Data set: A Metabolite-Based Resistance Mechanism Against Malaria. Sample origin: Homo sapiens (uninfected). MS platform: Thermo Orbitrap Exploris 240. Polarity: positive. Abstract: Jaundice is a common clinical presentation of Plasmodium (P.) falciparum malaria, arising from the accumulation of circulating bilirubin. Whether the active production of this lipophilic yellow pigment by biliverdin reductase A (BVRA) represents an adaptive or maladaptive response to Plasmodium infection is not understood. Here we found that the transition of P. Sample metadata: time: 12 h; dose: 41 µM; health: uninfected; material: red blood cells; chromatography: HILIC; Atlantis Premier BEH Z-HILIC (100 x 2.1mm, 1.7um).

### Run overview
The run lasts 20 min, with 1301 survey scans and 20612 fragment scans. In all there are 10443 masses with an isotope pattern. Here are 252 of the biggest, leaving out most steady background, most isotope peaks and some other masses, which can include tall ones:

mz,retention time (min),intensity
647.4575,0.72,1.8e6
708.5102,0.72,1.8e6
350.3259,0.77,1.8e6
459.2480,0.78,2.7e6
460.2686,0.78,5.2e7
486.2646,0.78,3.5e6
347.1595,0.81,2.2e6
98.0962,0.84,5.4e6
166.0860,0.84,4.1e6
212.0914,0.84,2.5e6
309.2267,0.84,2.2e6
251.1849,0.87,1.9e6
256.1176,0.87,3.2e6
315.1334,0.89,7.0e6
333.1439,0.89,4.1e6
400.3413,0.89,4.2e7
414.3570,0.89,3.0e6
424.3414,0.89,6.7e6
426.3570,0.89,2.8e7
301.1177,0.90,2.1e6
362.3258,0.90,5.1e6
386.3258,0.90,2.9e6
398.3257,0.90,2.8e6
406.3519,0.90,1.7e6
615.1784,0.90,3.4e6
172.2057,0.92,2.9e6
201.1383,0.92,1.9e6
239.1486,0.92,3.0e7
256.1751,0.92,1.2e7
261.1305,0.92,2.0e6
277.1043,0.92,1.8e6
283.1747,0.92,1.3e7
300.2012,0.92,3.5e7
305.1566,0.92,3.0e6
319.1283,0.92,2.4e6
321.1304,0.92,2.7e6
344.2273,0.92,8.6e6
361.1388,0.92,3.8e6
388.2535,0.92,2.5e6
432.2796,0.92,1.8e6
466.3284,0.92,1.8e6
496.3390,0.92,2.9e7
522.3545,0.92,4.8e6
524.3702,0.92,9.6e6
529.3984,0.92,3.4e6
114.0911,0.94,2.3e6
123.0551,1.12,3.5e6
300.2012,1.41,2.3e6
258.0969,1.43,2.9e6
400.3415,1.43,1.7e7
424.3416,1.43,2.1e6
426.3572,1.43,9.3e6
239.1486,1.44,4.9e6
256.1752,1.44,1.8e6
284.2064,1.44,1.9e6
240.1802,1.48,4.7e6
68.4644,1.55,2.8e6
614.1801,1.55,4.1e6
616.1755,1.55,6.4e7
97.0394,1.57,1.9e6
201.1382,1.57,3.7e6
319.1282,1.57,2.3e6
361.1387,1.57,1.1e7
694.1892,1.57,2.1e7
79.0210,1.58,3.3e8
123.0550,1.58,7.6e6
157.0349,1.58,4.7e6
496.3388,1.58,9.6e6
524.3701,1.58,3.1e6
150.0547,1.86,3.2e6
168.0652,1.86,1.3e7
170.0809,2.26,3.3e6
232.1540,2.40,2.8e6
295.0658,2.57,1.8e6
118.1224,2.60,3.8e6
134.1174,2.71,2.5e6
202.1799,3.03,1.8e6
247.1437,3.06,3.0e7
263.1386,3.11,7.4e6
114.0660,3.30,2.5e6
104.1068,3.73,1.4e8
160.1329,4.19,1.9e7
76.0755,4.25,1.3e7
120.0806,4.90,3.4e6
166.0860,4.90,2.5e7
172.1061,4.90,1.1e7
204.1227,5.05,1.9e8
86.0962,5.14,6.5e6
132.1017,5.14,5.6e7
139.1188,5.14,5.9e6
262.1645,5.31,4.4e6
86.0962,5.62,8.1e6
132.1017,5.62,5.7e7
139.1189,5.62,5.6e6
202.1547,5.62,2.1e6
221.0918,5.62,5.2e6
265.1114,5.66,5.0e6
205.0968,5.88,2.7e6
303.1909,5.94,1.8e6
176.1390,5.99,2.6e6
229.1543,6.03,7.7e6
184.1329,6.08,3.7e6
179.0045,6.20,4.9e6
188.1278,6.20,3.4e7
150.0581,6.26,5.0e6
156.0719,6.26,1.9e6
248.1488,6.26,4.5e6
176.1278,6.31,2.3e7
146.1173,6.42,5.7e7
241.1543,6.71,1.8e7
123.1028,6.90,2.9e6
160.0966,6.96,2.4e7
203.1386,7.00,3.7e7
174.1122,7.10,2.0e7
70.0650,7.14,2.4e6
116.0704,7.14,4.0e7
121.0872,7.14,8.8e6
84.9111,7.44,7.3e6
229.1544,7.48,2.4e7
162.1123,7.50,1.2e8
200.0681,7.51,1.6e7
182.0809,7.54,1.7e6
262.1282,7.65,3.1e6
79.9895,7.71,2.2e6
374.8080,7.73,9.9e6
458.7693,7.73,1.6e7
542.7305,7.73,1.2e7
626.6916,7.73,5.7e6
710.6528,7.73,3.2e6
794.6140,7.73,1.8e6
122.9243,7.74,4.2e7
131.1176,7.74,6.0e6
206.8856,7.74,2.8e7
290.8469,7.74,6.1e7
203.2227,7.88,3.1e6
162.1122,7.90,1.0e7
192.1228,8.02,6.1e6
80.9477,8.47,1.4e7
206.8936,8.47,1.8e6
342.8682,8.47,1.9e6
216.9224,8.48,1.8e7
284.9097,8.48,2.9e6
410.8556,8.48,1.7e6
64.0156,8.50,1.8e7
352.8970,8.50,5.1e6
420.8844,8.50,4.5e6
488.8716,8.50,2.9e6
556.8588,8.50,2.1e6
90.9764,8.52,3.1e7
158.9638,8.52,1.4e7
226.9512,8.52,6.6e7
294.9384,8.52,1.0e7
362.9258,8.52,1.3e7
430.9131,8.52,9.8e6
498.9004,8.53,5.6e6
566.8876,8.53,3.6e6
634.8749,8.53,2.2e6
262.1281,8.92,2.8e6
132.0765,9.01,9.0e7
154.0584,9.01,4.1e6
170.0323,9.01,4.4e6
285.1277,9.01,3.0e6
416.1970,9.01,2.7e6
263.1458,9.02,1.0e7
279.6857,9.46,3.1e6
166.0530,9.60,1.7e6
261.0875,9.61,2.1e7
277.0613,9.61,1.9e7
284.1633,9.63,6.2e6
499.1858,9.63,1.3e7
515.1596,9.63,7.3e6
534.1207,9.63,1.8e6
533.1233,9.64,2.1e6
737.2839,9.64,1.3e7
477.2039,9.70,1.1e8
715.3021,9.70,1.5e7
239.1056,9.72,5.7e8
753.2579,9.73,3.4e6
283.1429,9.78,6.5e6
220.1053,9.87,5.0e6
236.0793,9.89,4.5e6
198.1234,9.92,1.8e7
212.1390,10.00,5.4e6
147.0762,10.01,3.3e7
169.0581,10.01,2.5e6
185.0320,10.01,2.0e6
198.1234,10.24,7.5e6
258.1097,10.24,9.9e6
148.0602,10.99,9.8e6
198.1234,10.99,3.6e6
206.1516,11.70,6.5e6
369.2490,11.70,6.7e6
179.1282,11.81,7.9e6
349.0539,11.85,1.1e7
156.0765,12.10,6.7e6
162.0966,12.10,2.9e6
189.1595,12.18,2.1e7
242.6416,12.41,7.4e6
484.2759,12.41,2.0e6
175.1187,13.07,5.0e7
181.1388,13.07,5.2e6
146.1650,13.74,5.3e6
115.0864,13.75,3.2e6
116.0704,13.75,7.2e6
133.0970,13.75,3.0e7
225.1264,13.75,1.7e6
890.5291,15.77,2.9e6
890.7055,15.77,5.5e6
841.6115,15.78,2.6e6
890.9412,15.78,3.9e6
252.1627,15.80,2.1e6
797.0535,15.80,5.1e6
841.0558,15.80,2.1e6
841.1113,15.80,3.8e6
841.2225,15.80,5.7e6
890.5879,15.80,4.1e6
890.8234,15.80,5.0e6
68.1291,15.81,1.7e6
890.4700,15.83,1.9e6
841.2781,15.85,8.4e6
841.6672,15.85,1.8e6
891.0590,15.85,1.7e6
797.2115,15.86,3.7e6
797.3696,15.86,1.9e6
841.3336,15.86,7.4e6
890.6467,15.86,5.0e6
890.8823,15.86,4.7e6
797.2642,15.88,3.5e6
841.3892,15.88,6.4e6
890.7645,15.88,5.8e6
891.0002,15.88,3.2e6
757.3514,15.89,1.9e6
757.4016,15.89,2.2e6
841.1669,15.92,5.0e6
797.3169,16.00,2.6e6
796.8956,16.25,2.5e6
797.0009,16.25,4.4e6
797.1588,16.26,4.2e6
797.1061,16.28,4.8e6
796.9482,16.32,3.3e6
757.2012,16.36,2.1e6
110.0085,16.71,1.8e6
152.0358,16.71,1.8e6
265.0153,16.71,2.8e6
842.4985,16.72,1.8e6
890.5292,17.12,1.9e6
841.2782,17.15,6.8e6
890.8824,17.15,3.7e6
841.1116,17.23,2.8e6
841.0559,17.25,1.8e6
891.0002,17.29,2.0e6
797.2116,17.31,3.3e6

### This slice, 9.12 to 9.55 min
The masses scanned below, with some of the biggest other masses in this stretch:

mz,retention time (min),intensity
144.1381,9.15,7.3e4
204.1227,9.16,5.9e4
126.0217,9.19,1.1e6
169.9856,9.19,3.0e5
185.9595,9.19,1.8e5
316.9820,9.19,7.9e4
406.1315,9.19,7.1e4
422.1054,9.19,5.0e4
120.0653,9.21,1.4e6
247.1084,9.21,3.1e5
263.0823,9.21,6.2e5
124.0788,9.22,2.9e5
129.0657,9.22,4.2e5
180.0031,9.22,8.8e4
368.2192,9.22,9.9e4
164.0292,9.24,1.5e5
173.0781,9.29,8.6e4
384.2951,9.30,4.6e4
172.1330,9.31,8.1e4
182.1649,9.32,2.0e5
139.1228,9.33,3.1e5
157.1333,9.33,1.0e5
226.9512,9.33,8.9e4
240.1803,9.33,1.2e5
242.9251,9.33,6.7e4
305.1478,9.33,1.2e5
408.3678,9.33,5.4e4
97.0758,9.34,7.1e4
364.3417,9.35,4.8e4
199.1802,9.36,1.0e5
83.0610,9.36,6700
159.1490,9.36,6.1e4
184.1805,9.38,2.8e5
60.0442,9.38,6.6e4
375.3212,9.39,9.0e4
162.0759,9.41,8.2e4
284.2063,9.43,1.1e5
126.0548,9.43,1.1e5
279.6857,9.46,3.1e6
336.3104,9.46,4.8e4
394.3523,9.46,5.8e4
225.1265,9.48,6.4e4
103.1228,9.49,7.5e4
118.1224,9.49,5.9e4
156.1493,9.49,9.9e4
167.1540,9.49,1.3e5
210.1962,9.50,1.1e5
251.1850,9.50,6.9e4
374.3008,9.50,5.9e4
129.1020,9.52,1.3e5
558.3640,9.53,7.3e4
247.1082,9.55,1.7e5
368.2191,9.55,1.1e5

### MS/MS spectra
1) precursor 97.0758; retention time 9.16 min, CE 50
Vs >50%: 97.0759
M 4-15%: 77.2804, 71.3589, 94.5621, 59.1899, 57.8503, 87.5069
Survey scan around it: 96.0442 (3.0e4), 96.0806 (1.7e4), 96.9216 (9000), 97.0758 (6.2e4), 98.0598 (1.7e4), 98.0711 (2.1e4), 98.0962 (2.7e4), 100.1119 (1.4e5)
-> The ion is C5H9N2+. A better scan would help confirm this.

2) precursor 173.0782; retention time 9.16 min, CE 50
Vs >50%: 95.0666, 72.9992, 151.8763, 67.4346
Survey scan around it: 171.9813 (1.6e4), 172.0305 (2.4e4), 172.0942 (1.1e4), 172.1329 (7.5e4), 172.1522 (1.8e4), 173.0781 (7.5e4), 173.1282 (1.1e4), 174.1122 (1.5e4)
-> Ion formula probably C6H14NaO4+. This ion alone may not settle the call. Much of the strong signal is not assigned to this ion.

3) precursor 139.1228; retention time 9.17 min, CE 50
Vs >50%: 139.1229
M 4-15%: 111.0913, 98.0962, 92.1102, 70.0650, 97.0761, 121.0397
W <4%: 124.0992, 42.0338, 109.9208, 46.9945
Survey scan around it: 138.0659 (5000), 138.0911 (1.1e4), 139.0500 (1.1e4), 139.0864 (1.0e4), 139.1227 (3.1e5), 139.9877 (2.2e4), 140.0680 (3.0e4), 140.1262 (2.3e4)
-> The ion is C8H15N2+.
Annotated peaks: 42.0338 C2H4N+ (loss of C6H11N) | 70.0650 C4H8N+ (loss of C4H7N) | 97.0761 C5H9N2+ (loss of C3H6) | 98.0962 C6H12N+ (loss of C2H3N) | 111.0913 C6H11N2+ (loss of C2H4) | 139.1229 C8H15N2+ (precursor)

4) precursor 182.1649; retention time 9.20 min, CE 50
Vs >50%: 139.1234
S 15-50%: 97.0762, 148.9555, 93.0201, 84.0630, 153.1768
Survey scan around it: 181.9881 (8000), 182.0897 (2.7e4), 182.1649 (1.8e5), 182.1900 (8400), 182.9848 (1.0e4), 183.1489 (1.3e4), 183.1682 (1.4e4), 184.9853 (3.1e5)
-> Ion formula probably C10H20N3+.
Annotated peaks: 97.0762 C5H9N2+ (loss of C5H11N) | 139.1234 C8H15N2+ (loss of C2H5N)

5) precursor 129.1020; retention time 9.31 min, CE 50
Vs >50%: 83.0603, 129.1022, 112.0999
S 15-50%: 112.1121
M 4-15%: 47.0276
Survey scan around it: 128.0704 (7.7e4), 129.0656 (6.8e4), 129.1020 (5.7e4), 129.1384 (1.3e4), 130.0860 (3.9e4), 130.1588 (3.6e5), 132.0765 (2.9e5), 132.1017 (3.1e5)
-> The ion is C6H13N2O+.
Annotated peaks: 83.0603 C4H7N2+ (loss of C2H6O) | 129.1022 C6H13N2O+ (precursor)
Possible structures for C6H12N2O [M+H]+ (probability): 1-oxido-4-aza-1-azoniabicyclo[2.2.2]octane, [O-][N+]12CCN(CC1)CC2: 0.21 | 6-hydroxy-1,6-diazabicyclo[3.2.1]octane, ON1CN2CCCC1C2: 0.04 | not listed: 0.75

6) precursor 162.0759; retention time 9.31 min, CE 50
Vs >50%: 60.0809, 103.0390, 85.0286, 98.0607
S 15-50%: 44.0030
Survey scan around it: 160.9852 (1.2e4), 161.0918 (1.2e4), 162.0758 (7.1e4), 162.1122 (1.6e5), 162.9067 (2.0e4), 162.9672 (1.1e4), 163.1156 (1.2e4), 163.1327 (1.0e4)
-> Ion C6H12NO4+, likely [M+H]+ of C6H11NO4; structure open.
Annotated peaks: 60.0809 C3H10N+ | 85.0286 C4H5O2+ (loss of C2H7NO2) | 98.0607 C5H8NO+ (loss of CH2O2 + H2O) | 103.0390 C4H7O3+ (loss of C2H5NO)
Possible structures for C6H11NO4 [M+H]+ (probability): Aminoadipate, NC(CCCC(=O)O)C(=O)O: 0.20 | 3-aminoadipic acid, NC(CCC(=O)O)CC(=O)O: 0.08 | 6-amino-4-hydroxy-6-oxohexanoic acid, NC(=O)CC(O)CCC(=O)O: 0.03 | not listed: 0.69

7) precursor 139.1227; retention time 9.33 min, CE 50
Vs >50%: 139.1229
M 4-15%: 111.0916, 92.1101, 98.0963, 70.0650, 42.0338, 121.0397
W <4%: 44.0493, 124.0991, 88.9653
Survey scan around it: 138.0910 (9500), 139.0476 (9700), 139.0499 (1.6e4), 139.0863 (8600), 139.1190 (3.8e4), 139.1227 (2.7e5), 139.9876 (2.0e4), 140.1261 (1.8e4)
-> The ion is C8H15N2+.
Annotated peaks: 42.0338 C2H4N+ (loss of C6H11N) | 44.0493 C2H6N+ (loss of C6H9N) | 70.0650 C4H8N+ (loss of C4H7N) | 98.0963 C6H12N+ (loss of C2H3N) | 111.0916 C6H11N2+ (loss of C2H4) | 139.1229 C8H15N2+ (precursor)

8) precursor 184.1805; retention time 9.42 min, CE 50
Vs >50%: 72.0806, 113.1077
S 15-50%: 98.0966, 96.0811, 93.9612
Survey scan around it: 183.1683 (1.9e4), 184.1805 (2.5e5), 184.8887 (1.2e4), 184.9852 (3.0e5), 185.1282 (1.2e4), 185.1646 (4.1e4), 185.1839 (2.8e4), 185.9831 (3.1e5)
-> Ion C10H22N3+, likely [M+H]+ of C10H21N3; structure open.
Annotated peaks: 72.0806 C4H10N+ | 96.0811 C6H10N+ (loss of C4H12N2) | 98.0966 C6H12N+ (loss of C4H10N2) | 113.1077 C6H13N2+ (loss of C4H9N)
Possible structures for C10H21N3 [M+H]+ (probability): N'-(3,4,5,6-tetrahydro-2H-azepin-7-yl)butane-1,4-diamine, NCCCCNC1=NCCCCC1: 0.18 | not listed: 0.82

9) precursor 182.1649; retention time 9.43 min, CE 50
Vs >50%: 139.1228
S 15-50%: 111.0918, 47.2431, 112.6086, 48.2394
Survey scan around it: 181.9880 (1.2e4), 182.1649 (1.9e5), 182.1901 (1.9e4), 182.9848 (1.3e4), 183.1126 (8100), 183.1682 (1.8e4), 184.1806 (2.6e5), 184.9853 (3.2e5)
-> The ion is C10H20N3+.
Annotated peaks: 111.0918 C6H11N2+ (loss of C4H9N) | 139.1228 C8H15N2+ (loss of C2H5N)

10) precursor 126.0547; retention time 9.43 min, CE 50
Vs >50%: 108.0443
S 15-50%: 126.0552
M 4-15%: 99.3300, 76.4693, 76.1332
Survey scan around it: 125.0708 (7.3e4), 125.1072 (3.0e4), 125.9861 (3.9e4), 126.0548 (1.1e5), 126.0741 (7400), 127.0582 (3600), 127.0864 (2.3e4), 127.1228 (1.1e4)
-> Ion C6H8NO2+, likely [M+H]+ of C6H7NO2; structure open. A better scan would help confirm this.
Annotated peaks: 108.0443 C6H6NO+ (loss of H2O) | 126.0552 C6H8NO2+ (precursor)

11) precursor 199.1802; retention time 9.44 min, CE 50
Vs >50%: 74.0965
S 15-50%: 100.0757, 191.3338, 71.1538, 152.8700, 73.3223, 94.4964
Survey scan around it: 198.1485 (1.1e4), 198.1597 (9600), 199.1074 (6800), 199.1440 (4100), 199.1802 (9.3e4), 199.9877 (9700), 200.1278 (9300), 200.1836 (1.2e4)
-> Ion C11H23N2O+, likely [M+H]+ of C11H22N2O; structure open. Class: Organic carbonic acids and derivatives.
Annotated peaks: 74.0965 C4H12N+ | 100.0757 C5H10NO+ (loss of C6H13N)
Possible structures for C11H22N2O [M+H]+ (probability): 3-cyclohexyl-1,1-diethylurea, CCN(CC)C(=O)NC1CCCCC1: 0.37 | not listed: 0.63

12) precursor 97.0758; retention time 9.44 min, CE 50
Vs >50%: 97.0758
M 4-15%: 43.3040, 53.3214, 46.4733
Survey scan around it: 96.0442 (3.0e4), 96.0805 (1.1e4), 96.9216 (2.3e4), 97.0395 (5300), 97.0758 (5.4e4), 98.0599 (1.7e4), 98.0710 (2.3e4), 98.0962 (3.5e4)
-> The ion is C5H9N2+. A better scan would help confirm this.

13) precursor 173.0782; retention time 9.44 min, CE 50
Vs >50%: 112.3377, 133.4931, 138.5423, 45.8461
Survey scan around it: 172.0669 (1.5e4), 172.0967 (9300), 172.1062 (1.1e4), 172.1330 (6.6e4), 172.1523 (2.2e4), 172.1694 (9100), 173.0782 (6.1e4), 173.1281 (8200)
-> The ion is C6H14NaO4+. This ion alone may not settle the call. Much of the strong signal is not assigned to this ion.

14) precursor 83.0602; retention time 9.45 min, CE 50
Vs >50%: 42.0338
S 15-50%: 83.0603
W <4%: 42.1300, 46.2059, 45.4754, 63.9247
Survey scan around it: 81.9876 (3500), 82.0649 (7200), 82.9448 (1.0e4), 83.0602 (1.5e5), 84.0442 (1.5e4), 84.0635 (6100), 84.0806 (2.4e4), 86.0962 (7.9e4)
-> The ion is C4H7N2+. A better scan would help confirm this.
Annotated peaks: 42.0338 C2H4N+ (loss of C2H3N) | 83.0603 C4H7N2+ (precursor)

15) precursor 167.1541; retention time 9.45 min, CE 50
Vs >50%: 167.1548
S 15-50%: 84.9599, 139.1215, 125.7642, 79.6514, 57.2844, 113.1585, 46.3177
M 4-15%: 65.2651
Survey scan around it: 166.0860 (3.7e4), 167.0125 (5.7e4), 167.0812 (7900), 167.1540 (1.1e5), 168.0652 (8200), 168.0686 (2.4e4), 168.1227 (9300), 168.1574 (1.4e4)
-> The ion is C10H19N2+. This ion alone may not settle the call. Much of the strong signal is not assigned to this ion.

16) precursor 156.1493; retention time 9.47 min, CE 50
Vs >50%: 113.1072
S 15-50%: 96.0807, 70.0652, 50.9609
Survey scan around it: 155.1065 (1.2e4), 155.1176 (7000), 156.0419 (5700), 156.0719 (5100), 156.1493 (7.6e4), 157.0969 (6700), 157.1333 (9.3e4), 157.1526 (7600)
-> Ion C8H18N3+, likely [M+H]+ of C8H17N3; structure open.
Annotated peaks: 70.0652 C4H8N+ (loss of C4H10N2) | 96.0807 C6H10N+ (loss of C2H8N2) | 113.1072 C6H13N2+ (loss of C2H5N)
Possible structures for C8H17N3 [M+H]+ (probability): 1-[2-(aziridin-1-yl)ethyl]piperazine, C1CN(CCN2CC2)CCN1: 0.15 | 1,5-diazabicyclo[3.2.2]nonan-6-ylmethanamine, NCC1CN2CCCN1CC2: 0.04 | not listed: 0.81

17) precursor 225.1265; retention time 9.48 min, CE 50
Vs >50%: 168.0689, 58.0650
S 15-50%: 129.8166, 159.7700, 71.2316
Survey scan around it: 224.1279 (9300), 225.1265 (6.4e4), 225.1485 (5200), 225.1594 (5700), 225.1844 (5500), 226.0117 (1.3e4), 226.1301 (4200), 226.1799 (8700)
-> The ion is C8H21N2O3S+.
Annotated peaks: 58.0650 C3H8N+ | 168.0689 C5H14NO3S+ (loss of C3H7N)

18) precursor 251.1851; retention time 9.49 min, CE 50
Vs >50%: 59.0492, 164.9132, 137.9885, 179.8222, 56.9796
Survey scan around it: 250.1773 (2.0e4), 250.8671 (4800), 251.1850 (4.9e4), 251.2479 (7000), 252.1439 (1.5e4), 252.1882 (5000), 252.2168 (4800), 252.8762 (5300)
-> Ion formula probably C12H27O5+. Much of the strong signal is not assigned to this ion.

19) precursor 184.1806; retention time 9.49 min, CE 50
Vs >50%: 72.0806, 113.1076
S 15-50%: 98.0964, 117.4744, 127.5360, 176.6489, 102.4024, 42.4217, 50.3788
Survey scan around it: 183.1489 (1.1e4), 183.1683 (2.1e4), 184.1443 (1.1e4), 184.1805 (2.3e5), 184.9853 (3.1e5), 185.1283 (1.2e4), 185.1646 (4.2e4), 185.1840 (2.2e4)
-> Ion C10H22N3+, likely [M+H]+ of C10H21N3; structure open.
Annotated peaks: 72.0806 C4H10N+ | 98.0964 C6H12N+ (loss of C4H10N2) | 113.1076 C6H13N2+ (loss of C4H9N)
Possible structures for C10H21N3 [M+H]+ (probability): N'-(3,4,5,6-tetrahydro-2H-azepin-7-yl)butane-1,4-diamine, NCCCCNC1=NCCCCC1: 0.18 | not listed: 0.82

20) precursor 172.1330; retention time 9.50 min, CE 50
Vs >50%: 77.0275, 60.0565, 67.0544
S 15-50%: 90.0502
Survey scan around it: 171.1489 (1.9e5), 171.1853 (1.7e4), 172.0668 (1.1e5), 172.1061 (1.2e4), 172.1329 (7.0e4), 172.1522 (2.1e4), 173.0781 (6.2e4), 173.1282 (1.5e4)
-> Ion formula probably C9H18NO2+. The spectrum may be mixed.

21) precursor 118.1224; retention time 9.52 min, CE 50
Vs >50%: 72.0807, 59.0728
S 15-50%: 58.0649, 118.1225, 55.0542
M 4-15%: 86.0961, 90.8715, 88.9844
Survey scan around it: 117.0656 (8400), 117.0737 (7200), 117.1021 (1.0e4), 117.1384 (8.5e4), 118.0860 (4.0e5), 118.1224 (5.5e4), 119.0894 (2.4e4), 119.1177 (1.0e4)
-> The ion is C6H16NO+. Class: Organonitrogen compounds.
Annotated peaks: 55.0542 C4H7+ | 58.0649 C3H8N+ (loss of C3H8O) | 72.0807 C4H10N+ (loss of C2H6O) | 86.0961 C5H12N+ (loss of CH4O) | 118.1225 C6H16NO+ (precursor)
Possible structures for C6H16NO [M]+ (probability): 2-methylcholine, CC(O)C[N+](C)(C)C: 0.10 | not listed: 0.90

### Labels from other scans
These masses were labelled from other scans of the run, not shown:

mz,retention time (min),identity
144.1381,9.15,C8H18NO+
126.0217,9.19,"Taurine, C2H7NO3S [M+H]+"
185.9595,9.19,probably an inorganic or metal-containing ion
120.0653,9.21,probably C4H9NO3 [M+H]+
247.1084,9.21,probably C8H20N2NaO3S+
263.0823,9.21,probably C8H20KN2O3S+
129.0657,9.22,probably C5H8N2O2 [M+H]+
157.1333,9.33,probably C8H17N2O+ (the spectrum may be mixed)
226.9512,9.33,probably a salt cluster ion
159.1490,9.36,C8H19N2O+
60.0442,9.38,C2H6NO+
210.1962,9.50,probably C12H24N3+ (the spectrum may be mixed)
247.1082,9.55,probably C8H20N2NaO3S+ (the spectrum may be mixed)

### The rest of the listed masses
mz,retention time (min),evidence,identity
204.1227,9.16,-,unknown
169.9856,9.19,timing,probably [M+2Na-H]+ of the molecule that gives 126.0217 (Taurine)
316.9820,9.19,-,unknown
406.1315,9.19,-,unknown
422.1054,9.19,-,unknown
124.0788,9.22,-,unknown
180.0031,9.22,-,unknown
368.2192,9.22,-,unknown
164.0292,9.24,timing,probably [M+2Na-H]+ of the molecule that gives 120.0653 (C4H9NO3)
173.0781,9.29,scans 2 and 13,tentatively C6H14NaO4+ (the spectrum may be mixed)
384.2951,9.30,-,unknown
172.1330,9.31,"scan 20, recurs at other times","tentatively C9H18NO2+ (the spectrum may be mixed) (perhaps background, or a peak's tail)"
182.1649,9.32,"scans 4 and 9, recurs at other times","tentatively C10H20N3+ (perhaps background, or a peak's tail)"
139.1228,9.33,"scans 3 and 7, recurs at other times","C8H15N2+ (perhaps background, or a peak's tail)"
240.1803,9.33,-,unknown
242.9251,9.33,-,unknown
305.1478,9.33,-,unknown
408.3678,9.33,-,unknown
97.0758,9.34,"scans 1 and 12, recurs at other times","probably C5H9N2+ (perhaps background, or a peak's tail)"
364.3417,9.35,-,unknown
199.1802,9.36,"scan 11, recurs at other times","probably C11H22N2O [M+H]+ (perhaps background, or a peak's tail)"
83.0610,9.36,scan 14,probably C4H7N2+
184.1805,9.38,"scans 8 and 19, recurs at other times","probably C10H21N3 [M+H]+ (perhaps background, or a peak's tail)"
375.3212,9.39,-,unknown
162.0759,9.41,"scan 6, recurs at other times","probably C6H11NO4 [M+H]+ (perhaps background, or a peak's tail)"
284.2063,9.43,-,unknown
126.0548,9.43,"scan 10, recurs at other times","probably C6H7NO2 [M+H]+ (perhaps background, or a peak's tail)"
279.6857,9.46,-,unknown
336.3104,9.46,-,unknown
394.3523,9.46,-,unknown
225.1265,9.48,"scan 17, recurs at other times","C8H21N2O3S+ (perhaps background, or a peak's tail)"
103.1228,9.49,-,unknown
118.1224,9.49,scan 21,C6H16NO+
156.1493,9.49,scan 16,probably C8H17N3 [M+H]+
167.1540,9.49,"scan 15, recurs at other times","probably C10H19N2+ (the spectrum may be mixed) (perhaps background, or a peak's tail)"
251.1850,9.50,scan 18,tentatively C12H27O5+ (the spectrum may be mixed)
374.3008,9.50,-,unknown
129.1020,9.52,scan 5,C6H13N2O+
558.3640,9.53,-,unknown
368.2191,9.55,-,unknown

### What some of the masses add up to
- At 9.19 min, 2 masses probably come from one molecule, Taurine (C2H7NO3S): 126.0217 [M+H]+ and 169.9856 [M+2Na-H]+.
- At 9.21 min, 2 masses probably come from one molecule, C4H9NO3: 120.0653 [M+H]+ and 164.0292 [M+2Na-H]+.